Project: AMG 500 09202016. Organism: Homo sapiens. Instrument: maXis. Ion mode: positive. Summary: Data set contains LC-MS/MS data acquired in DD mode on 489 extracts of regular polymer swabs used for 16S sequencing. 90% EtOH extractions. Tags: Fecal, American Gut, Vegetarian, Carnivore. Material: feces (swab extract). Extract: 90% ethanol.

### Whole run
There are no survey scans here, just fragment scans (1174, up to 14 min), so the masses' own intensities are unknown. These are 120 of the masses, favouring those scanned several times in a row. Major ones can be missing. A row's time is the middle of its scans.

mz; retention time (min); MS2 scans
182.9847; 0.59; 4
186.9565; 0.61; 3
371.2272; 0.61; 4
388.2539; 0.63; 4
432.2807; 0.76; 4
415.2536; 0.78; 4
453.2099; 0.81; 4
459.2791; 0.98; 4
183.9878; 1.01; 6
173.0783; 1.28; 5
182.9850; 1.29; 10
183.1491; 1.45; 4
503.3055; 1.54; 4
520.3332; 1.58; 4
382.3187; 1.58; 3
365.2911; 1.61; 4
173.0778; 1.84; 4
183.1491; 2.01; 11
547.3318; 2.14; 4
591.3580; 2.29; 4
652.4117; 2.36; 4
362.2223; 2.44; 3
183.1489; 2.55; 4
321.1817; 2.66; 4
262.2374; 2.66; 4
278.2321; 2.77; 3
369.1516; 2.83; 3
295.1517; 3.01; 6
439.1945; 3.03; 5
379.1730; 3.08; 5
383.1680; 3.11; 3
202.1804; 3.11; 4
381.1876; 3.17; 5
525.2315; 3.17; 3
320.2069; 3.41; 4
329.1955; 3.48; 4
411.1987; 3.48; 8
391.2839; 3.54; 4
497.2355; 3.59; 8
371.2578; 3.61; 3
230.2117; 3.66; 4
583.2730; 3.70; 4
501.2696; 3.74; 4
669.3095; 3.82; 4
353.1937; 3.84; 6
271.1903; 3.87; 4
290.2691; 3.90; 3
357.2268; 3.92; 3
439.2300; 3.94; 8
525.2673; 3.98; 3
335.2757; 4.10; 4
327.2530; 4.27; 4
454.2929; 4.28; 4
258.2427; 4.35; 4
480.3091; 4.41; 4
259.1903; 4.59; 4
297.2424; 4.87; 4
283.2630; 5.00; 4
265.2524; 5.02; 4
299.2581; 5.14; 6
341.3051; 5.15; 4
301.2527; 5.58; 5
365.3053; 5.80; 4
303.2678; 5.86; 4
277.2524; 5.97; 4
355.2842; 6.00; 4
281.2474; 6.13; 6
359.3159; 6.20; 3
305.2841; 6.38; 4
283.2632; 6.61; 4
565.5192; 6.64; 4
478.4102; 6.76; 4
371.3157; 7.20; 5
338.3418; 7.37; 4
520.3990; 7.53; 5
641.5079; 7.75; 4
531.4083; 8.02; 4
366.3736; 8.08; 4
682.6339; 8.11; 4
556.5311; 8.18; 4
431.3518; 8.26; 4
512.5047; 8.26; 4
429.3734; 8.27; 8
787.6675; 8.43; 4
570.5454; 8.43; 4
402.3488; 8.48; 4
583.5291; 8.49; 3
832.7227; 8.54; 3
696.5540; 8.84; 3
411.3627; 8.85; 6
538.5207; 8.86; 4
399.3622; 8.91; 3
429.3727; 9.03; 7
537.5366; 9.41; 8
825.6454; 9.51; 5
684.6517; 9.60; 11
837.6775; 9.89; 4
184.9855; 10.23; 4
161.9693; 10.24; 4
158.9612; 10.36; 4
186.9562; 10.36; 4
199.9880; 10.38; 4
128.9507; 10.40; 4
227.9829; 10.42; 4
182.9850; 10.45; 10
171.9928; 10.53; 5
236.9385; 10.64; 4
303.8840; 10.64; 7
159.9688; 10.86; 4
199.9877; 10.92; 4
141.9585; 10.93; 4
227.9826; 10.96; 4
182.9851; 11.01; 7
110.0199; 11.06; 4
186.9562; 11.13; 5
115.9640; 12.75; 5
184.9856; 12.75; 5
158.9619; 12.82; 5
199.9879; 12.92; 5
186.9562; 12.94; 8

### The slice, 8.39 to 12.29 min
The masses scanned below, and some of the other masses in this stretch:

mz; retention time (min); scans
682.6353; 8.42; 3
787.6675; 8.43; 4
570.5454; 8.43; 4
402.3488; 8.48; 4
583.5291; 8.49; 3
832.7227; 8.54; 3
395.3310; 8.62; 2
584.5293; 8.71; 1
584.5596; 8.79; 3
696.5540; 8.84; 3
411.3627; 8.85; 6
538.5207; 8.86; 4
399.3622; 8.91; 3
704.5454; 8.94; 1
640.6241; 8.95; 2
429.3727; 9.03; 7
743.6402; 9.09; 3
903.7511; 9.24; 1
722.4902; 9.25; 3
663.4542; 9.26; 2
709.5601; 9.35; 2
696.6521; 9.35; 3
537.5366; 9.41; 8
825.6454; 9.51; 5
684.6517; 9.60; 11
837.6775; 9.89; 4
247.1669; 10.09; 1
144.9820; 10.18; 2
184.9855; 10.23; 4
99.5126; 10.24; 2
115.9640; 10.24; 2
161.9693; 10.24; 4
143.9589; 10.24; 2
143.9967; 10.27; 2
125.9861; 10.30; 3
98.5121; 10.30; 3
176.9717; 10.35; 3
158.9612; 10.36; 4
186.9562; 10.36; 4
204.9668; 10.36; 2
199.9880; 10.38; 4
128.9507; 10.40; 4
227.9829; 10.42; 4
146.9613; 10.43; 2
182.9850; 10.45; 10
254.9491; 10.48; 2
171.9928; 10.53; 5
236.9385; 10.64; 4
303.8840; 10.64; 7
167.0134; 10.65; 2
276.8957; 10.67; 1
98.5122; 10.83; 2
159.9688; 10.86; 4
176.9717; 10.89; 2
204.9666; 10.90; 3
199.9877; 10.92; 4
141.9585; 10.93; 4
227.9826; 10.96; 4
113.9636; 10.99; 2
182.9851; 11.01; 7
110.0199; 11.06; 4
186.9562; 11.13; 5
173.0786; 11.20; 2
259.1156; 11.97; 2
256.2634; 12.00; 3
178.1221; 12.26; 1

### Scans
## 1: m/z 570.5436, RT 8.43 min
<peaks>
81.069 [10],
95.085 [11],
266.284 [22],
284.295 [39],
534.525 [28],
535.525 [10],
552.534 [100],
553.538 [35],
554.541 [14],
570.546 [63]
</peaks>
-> [M+H]+ of Cer 35:0;O3, C35H71NO4.
Peaks:
  81.069 C6H9+
  95.085 C7H11+
  266.284 C18H36N+
  284.295 C18H38NO+
  534.525 C35H68NO2+ loss of 2 H2O
  552.534 C35H70NO3+ loss of H2O
  570.546 C35H72NO4+ precursor

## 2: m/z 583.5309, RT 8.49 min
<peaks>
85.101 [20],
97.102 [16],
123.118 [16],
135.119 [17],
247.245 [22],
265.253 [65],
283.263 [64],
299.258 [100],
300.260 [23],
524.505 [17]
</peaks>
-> Ion formula probably C36H71O5+. This scan alone may not settle the call.
Peaks:
  85.101 C6H13+
  97.102 C7H13+
  123.118 C9H15+
  265.253 C18H33O+
  283.263 C18H35O2+
  299.258 C18H35O3+
Candidates for C36H70O5 [M+H]+, with the chance of each:
  12-(12-hydroxyoctadecanoyloxy)octadecanoic acid, CCCCCCC(O)CCCCCCCCCCC(=O)OC(CCCCCC)CCCCCCCCCCC(=O)O 0.05
  2-(2-hexadecanoyloxyethoxy)ethyl hexadecanoate, CCCCCCCCCCCCCCCC(=O)OCCOCCOC(=O)CCCCCCCCCCCCCCC 0.03
  2-(12-hydroxyoctadecanoyloxy)octadecanoic acid, CCCCCCCCCCCCCCCCC(OC(=O)CCCCCCCCCCC(O)CCCCCC)C(=O)O 0.03
  12-(7-hydroxyoctadecanoyloxy)octadecanoic acid, CCCCCCCCCCCC(O)CCCCCC(=O)OC(CCCCCC)CCCCCCCCCCC(=O)O 0.03
  other 0.86

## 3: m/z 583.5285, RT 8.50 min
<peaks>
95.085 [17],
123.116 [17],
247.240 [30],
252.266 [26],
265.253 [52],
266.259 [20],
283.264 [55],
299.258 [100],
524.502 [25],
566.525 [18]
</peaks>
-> Ion formula probably C36H71O5+. This scan alone may not settle the call.
Peaks:
  95.085 C7H11+
  123.116 C9H15+
  265.253 C18H33O+
  283.264 C18H35O2+
  299.258 C18H35O3+
Candidates for C36H70O5 [M+H]+, with the chance of each:
  12-(12-hydroxyoctadecanoyloxy)octadecanoic acid, CCCCCCC(O)CCCCCCCCCCC(=O)OC(CCCCCC)CCCCCCCCCCC(=O)O 0.05
  2-(2-hexadecanoyloxyethoxy)ethyl hexadecanoate, CCCCCCCCCCCCCCCC(=O)OCCOCCOC(=O)CCCCCCCCCCCCCCC 0.03
  2-(12-hydroxyoctadecanoyloxy)octadecanoic acid, CCCCCCCCCCCCCCCCC(OC(=O)CCCCCCCCCCC(O)CCCCCC)C(=O)O 0.03
  12-(7-hydroxyoctadecanoyloxy)octadecanoic acid, CCCCCCCCCCCC(O)CCCCCC(=O)OC(CCCCCC)CCCCCCCCCCC(=O)O 0.03
  other 0.86

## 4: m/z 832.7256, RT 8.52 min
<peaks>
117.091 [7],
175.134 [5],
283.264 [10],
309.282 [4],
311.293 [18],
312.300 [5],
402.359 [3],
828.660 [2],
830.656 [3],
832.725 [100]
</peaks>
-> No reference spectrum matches. Formula: undetermined. By mass alone: 117.091 C6H13O2+.

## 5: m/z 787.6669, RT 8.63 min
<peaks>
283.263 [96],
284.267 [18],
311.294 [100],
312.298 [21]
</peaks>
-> [M+H]+ of C46H90O9; a weak lead is CCCCCCCCCCCCCCCCCC(=O)OCCOCCOCCOCCOCCOCCOC(=O)CCCCCCCCCCCCCCC or something close to it.
Peaks:
  283.263 C18H35O2+
  311.294 C20H39O2+

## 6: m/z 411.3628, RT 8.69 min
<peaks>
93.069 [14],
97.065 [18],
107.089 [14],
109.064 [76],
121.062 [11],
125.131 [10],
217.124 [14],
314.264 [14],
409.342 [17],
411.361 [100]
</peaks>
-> Ion formula probably C29H47O+. This scan alone may not settle the call.

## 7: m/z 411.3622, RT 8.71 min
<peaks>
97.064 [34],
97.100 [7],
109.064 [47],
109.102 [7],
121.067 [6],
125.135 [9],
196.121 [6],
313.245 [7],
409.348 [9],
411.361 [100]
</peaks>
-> Likely formula C29H46O ([M+H]+, ion C29H47O+). Class: Steroids and steroid derivatives.
Peaks:
  97.064 C6H9O+
  109.064 C7H9O+
  411.361 C29H47O+ precursor
Candidates for C29H46O [M+H]+, with the chance of each:
  Stigmasta-4,22-dien-3-one, CCC(C=CC(C)C1CCC2C3CCC4=CC(=O)CCC4(C)C3CCC12C)C(C)C 0.14
  C=C(CCC(C)C1CCC2C3CCC4=CC(=O)CCC4(C)C3CCC12C)C(C)(C)C 0.07
  CC=C(CCC(C)C1CCC2C3CCC4=CC(=O)CCC4(C)C3CCC12C)C(C)C 0.05
  C=C(CCC(C)C1CCC2C3CCC4=CC(=O)CCC4(C)C3CCC12C)C(C)CC 0.04
  Stigmasta-4,25-dien-3-one, C=C(C)C(CC)CCC(C)C1CCC2C3CCC4=CC(=O)CCC4(C)C3CCC12C 0.04
  other 0.66

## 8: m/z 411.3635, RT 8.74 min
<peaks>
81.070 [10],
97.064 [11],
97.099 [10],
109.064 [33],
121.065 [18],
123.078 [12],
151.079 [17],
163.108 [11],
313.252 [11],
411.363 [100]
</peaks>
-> Ion formula probably C29H47O+. This scan alone may not settle the call.

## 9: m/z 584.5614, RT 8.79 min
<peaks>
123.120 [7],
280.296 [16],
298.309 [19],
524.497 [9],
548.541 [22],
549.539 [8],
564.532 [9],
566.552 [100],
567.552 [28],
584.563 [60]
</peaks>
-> Ion formula C36H74NO4+; adduct and structure open. This scan alone may not settle the call.

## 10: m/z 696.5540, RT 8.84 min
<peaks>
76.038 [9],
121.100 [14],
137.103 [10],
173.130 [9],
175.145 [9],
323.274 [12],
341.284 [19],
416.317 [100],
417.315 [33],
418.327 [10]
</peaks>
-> Ion formula probably C44H74NO5+. This scan alone may not settle the call.

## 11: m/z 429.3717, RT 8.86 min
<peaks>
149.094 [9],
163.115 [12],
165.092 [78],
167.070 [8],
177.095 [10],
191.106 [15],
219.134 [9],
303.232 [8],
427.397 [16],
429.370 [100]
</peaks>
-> Ion formula probably C29H49O2+.
Peaks:
  165.092 C10H13O2+
  191.106 C12H15O2+
  303.232 C20H31O2+
  429.370 C29H49O2+ precursor

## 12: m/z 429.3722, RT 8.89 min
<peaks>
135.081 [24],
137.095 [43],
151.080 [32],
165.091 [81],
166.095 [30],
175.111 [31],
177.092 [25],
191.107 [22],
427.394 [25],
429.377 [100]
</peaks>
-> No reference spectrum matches. Formula: undetermined. By mass alone: 165.091 C10H13O2+.

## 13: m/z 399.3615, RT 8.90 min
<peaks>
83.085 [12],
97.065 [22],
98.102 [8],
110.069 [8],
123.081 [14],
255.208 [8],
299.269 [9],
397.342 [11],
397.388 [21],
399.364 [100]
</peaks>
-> Ion formula probably C28H47O+.

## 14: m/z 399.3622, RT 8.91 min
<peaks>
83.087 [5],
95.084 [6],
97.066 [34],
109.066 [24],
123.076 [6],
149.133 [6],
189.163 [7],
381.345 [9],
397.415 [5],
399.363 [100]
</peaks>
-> Likely formula C28H46O ([M+H]+, ion C28H47O+).

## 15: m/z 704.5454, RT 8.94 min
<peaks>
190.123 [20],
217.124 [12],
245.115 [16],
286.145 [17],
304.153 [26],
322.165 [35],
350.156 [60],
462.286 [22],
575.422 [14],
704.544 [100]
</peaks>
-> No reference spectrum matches. Formula: undetermined.

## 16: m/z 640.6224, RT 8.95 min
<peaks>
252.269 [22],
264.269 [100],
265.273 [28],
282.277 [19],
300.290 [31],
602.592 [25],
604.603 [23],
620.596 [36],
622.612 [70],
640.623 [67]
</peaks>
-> Ion formula probably C40H82NO4+.
Peaks:
  252.269 C17H34N+
  264.269 C18H34N+
  300.290 C18H38NO2+
  604.603 C40H78NO2+ loss of 2 H2O
  622.612 C40H80NO3+ loss of H2O

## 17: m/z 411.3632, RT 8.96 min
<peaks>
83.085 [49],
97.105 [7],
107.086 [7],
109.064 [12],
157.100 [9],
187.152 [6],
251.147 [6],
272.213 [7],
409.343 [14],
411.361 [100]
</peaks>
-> Ion formula probably C29H47O+. This scan alone may not settle the call.

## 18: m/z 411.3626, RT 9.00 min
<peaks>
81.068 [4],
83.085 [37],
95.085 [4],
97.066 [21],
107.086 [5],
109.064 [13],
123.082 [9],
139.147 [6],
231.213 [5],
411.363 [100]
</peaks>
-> Ion formula probably C29H47O+. This scan alone may not settle the call.
Peaks:
  83.085 C6H11+
  95.085 C7H11+
  107.086 C8H11+
  109.064 C7H9O+
  139.147 C10H19+
Candidates for C29H46O [M+H]+, with the chance of each:
  Stigmasta-4,22-dien-3-one, CCC(C=CC(C)C1CCC2C3CCC4=CC(=O)CCC4(C)C3CCC12C)C(C)C 0.17
  C=C(CCC(C)C1CCC2C3CCC4=CC(=O)CCC4(C)C3CCC12C)C(C)(C)C 0.04
  CCC(=CCC(C)C)C(C)C1CCC2C3CCC4=CC(=O)CCC4(C)C3CCC12C 0.04
  C=C(C)C(C)(C)CCC(C)C1CCC2C3CCC4=CC(=O)CCC4(C)C3CCC12C 0.03
  other 0.72

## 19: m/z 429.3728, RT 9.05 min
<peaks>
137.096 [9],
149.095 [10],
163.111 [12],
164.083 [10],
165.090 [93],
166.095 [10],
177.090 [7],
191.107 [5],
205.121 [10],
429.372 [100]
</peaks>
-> Likely formula C29H48O2 ([M+H]+, ion C29H49O2+). Class: Prenol lipids.
Peaks:
  137.096 C9H13O+
  149.095 C10H13O+
  163.111 C11H15O+
  164.083 C10H12O2+•
  165.090 C10H13O2+
  177.090 C11H13O2+
  191.107 C12H15O2+
  205.121 C13H17O2+
  429.372 C29H49O2+ precursor

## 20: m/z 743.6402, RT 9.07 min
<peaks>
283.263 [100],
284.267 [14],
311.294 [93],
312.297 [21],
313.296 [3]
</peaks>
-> Ion formula probably C44H87O8+.
Peaks:
  283.263 C18H35O2+
  311.294 C20H39O2+
Candidates for C44H86O8 [M+H]+, with the chance of each:
  CCCCCCCCCCCCCCCCCC(=O)OCCOCCOCCOCCOCCOC(=O)CCCCCCCCCCCCCCC 0.45
  other 0.55

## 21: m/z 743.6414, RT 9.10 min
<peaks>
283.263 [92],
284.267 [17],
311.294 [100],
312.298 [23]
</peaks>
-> Ion formula probably C44H87O8+.
Peaks:
  283.263 C18H35O2+
  311.294 C20H39O2+
Candidates for C44H86O8 [M+H]+, with the chance of each:
  CCCCCCCCCCCCCCCCCC(=O)OCCOCCOCCOCCOCCOC(=O)CCCCCCCCCCCCCCC 0.45
  other 0.55

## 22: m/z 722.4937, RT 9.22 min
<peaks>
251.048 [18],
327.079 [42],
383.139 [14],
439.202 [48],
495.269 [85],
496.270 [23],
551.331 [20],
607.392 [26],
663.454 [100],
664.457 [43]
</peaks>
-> Ion formula probably C44H69NO5P+.
Peaks:
  327.079 C18H16O4P+
  383.139 C22H24O4P+
  439.202 C26H32O4P+
  607.392 C38H56O4P+
  663.454 C42H64O4P+ loss of C2H5NO

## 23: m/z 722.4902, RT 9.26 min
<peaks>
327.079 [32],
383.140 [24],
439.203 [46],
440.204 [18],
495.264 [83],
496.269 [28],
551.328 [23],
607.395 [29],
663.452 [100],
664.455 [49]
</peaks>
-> Ion formula probably C44H69NO5P+.
Peaks:
  383.140 C22H24O4P+
  439.203 C26H32O4P+
  495.264 C30H40O4P+
  551.328 C34H48O4P+
  663.452 C42H64O4P+ loss of C2H5NO

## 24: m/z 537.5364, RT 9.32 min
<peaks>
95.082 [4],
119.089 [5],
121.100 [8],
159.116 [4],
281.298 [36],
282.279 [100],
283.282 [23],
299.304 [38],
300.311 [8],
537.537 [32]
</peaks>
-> [M+H]+ of C34H68N2O2; a weak lead is N-[2-(hexadecanoylamino)ethyl]hexadecanamide, CCCCCCCCCCCCCCCC(=O)NCCNC(=O)CCCCCCCCCCCCCCC or something close to it. Class: Fatty Acyls. This scan alone may not settle the call.
Peaks:
  121.100 C9H13+
  282.279 C18H36NO+
  537.537 C34H69N2O2+ precursor

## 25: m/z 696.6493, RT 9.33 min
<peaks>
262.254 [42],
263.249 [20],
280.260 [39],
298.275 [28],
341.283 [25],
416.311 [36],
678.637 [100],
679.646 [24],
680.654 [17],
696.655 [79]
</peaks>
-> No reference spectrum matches. Formula: undetermined. Precursor loses H2O to 678.637.

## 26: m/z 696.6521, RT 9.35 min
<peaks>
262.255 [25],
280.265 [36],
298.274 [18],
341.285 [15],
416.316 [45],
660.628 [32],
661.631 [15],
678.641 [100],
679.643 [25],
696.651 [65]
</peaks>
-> Ion formula C43H86NO5+; adduct and structure open. This scan alone may not settle the call.

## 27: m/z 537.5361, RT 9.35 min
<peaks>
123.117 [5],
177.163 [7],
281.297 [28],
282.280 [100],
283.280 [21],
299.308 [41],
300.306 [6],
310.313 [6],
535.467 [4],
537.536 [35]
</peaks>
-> Ion formula C34H69N2O2+; adduct and structure open. This scan alone may not settle the call.

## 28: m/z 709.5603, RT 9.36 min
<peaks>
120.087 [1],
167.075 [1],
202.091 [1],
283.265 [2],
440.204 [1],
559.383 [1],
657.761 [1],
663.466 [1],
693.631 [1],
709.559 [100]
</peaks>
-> Ion formula probably C42H77O8+.

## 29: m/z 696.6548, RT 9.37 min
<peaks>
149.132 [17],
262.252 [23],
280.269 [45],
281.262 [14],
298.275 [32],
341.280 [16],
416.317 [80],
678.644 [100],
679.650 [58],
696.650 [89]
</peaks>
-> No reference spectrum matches. Formula: undetermined. Precursor loses H2O to 678.644.

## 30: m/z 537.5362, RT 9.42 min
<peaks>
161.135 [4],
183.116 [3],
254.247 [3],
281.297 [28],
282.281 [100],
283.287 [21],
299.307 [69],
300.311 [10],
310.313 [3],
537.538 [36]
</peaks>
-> Ion formula C34H69N2O2+; adduct and structure open. This scan alone may not settle the call.

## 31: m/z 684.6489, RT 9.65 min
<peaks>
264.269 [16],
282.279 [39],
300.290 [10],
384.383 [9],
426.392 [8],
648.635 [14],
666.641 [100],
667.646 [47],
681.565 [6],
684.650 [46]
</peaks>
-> Likely formula C42H85NO5 ([M+H]+, ion C42H86NO5+). Class: Sphingolipids.
Peaks:
  264.269 C18H34N+
  282.279 C18H36NO+
  300.290 C18H38NO2+
  384.383 C24H50NO2+
  426.392 C26H52NO3+
  666.641 C42H84NO4+ loss of H2O
  684.650 C42H86NO5+ precursor

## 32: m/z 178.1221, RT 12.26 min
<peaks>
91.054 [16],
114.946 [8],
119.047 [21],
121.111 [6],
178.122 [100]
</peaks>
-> Ion formula probably C11H16NO+.

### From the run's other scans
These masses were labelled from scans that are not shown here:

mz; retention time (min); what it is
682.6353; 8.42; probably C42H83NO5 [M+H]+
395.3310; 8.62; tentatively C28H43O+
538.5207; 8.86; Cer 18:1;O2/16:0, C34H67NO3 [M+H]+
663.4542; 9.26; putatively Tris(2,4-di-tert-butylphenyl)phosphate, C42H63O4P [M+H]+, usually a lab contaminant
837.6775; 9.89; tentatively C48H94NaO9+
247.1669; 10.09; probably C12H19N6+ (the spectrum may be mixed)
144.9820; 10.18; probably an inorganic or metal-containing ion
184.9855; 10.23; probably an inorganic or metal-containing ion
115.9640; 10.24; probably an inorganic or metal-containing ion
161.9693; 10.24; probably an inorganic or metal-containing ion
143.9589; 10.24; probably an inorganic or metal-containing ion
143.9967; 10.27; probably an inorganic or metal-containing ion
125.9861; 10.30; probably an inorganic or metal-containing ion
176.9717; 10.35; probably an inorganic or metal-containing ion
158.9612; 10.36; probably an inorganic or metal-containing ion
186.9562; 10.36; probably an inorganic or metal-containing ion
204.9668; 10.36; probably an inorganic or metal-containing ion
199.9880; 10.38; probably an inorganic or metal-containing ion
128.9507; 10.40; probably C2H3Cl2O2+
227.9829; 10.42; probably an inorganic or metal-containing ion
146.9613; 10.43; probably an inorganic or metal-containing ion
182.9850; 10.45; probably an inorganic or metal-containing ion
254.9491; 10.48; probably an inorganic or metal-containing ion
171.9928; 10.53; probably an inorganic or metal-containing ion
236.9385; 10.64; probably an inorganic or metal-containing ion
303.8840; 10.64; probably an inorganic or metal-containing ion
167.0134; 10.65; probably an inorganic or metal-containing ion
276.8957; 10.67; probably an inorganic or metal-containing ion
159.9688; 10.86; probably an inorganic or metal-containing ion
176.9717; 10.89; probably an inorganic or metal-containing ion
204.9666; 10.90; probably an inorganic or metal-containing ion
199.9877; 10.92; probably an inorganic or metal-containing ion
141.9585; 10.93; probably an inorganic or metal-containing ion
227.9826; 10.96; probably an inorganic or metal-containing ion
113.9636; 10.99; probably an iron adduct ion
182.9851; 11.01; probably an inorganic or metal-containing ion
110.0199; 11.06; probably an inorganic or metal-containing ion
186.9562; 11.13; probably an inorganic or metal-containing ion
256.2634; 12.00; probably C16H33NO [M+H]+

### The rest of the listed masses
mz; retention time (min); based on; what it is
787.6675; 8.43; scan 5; tentatively CCCCCCCCCCCCCCCCCC(=O)OCCOCCOCCOCCOCCOCCOC(=O)CCCCCCCCCCCCCCC or an isomer, C46H90O9 [M+H]+, usually a lab contaminant
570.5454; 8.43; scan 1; Cer 35:0;O3, C35H71NO4 [M+H]+
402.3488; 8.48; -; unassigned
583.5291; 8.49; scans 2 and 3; tentatively C36H71O5+
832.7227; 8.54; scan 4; unassigned
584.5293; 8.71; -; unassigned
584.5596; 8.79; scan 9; probably C36H74NO4+
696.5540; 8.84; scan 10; tentatively C44H74NO5+
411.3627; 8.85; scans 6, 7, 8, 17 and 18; probably C29H46O [M+H]+
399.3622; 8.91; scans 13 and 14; probably C28H46O [M+H]+
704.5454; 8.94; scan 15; unassigned
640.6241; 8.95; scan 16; tentatively C40H82NO4+
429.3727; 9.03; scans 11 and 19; probably C29H48O2 [M+H]+
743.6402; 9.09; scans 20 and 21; tentatively C44H87O8+
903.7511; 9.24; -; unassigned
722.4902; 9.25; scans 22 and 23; tentatively C44H69NO5P+
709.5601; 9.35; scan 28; tentatively C42H77O8+
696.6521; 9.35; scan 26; probably C43H86NO5+
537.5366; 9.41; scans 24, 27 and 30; tentatively N-[2-(hexadecanoylamino)ethyl]hexadecanamide or an isomer, C34H68N2O2 [M+H]+, usually a lab contaminant
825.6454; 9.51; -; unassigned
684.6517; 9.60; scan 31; probably C42H85NO5 [M+H]+
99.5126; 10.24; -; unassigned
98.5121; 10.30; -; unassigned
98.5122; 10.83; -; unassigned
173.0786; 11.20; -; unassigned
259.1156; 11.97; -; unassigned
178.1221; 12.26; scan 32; tentatively C11H16NO+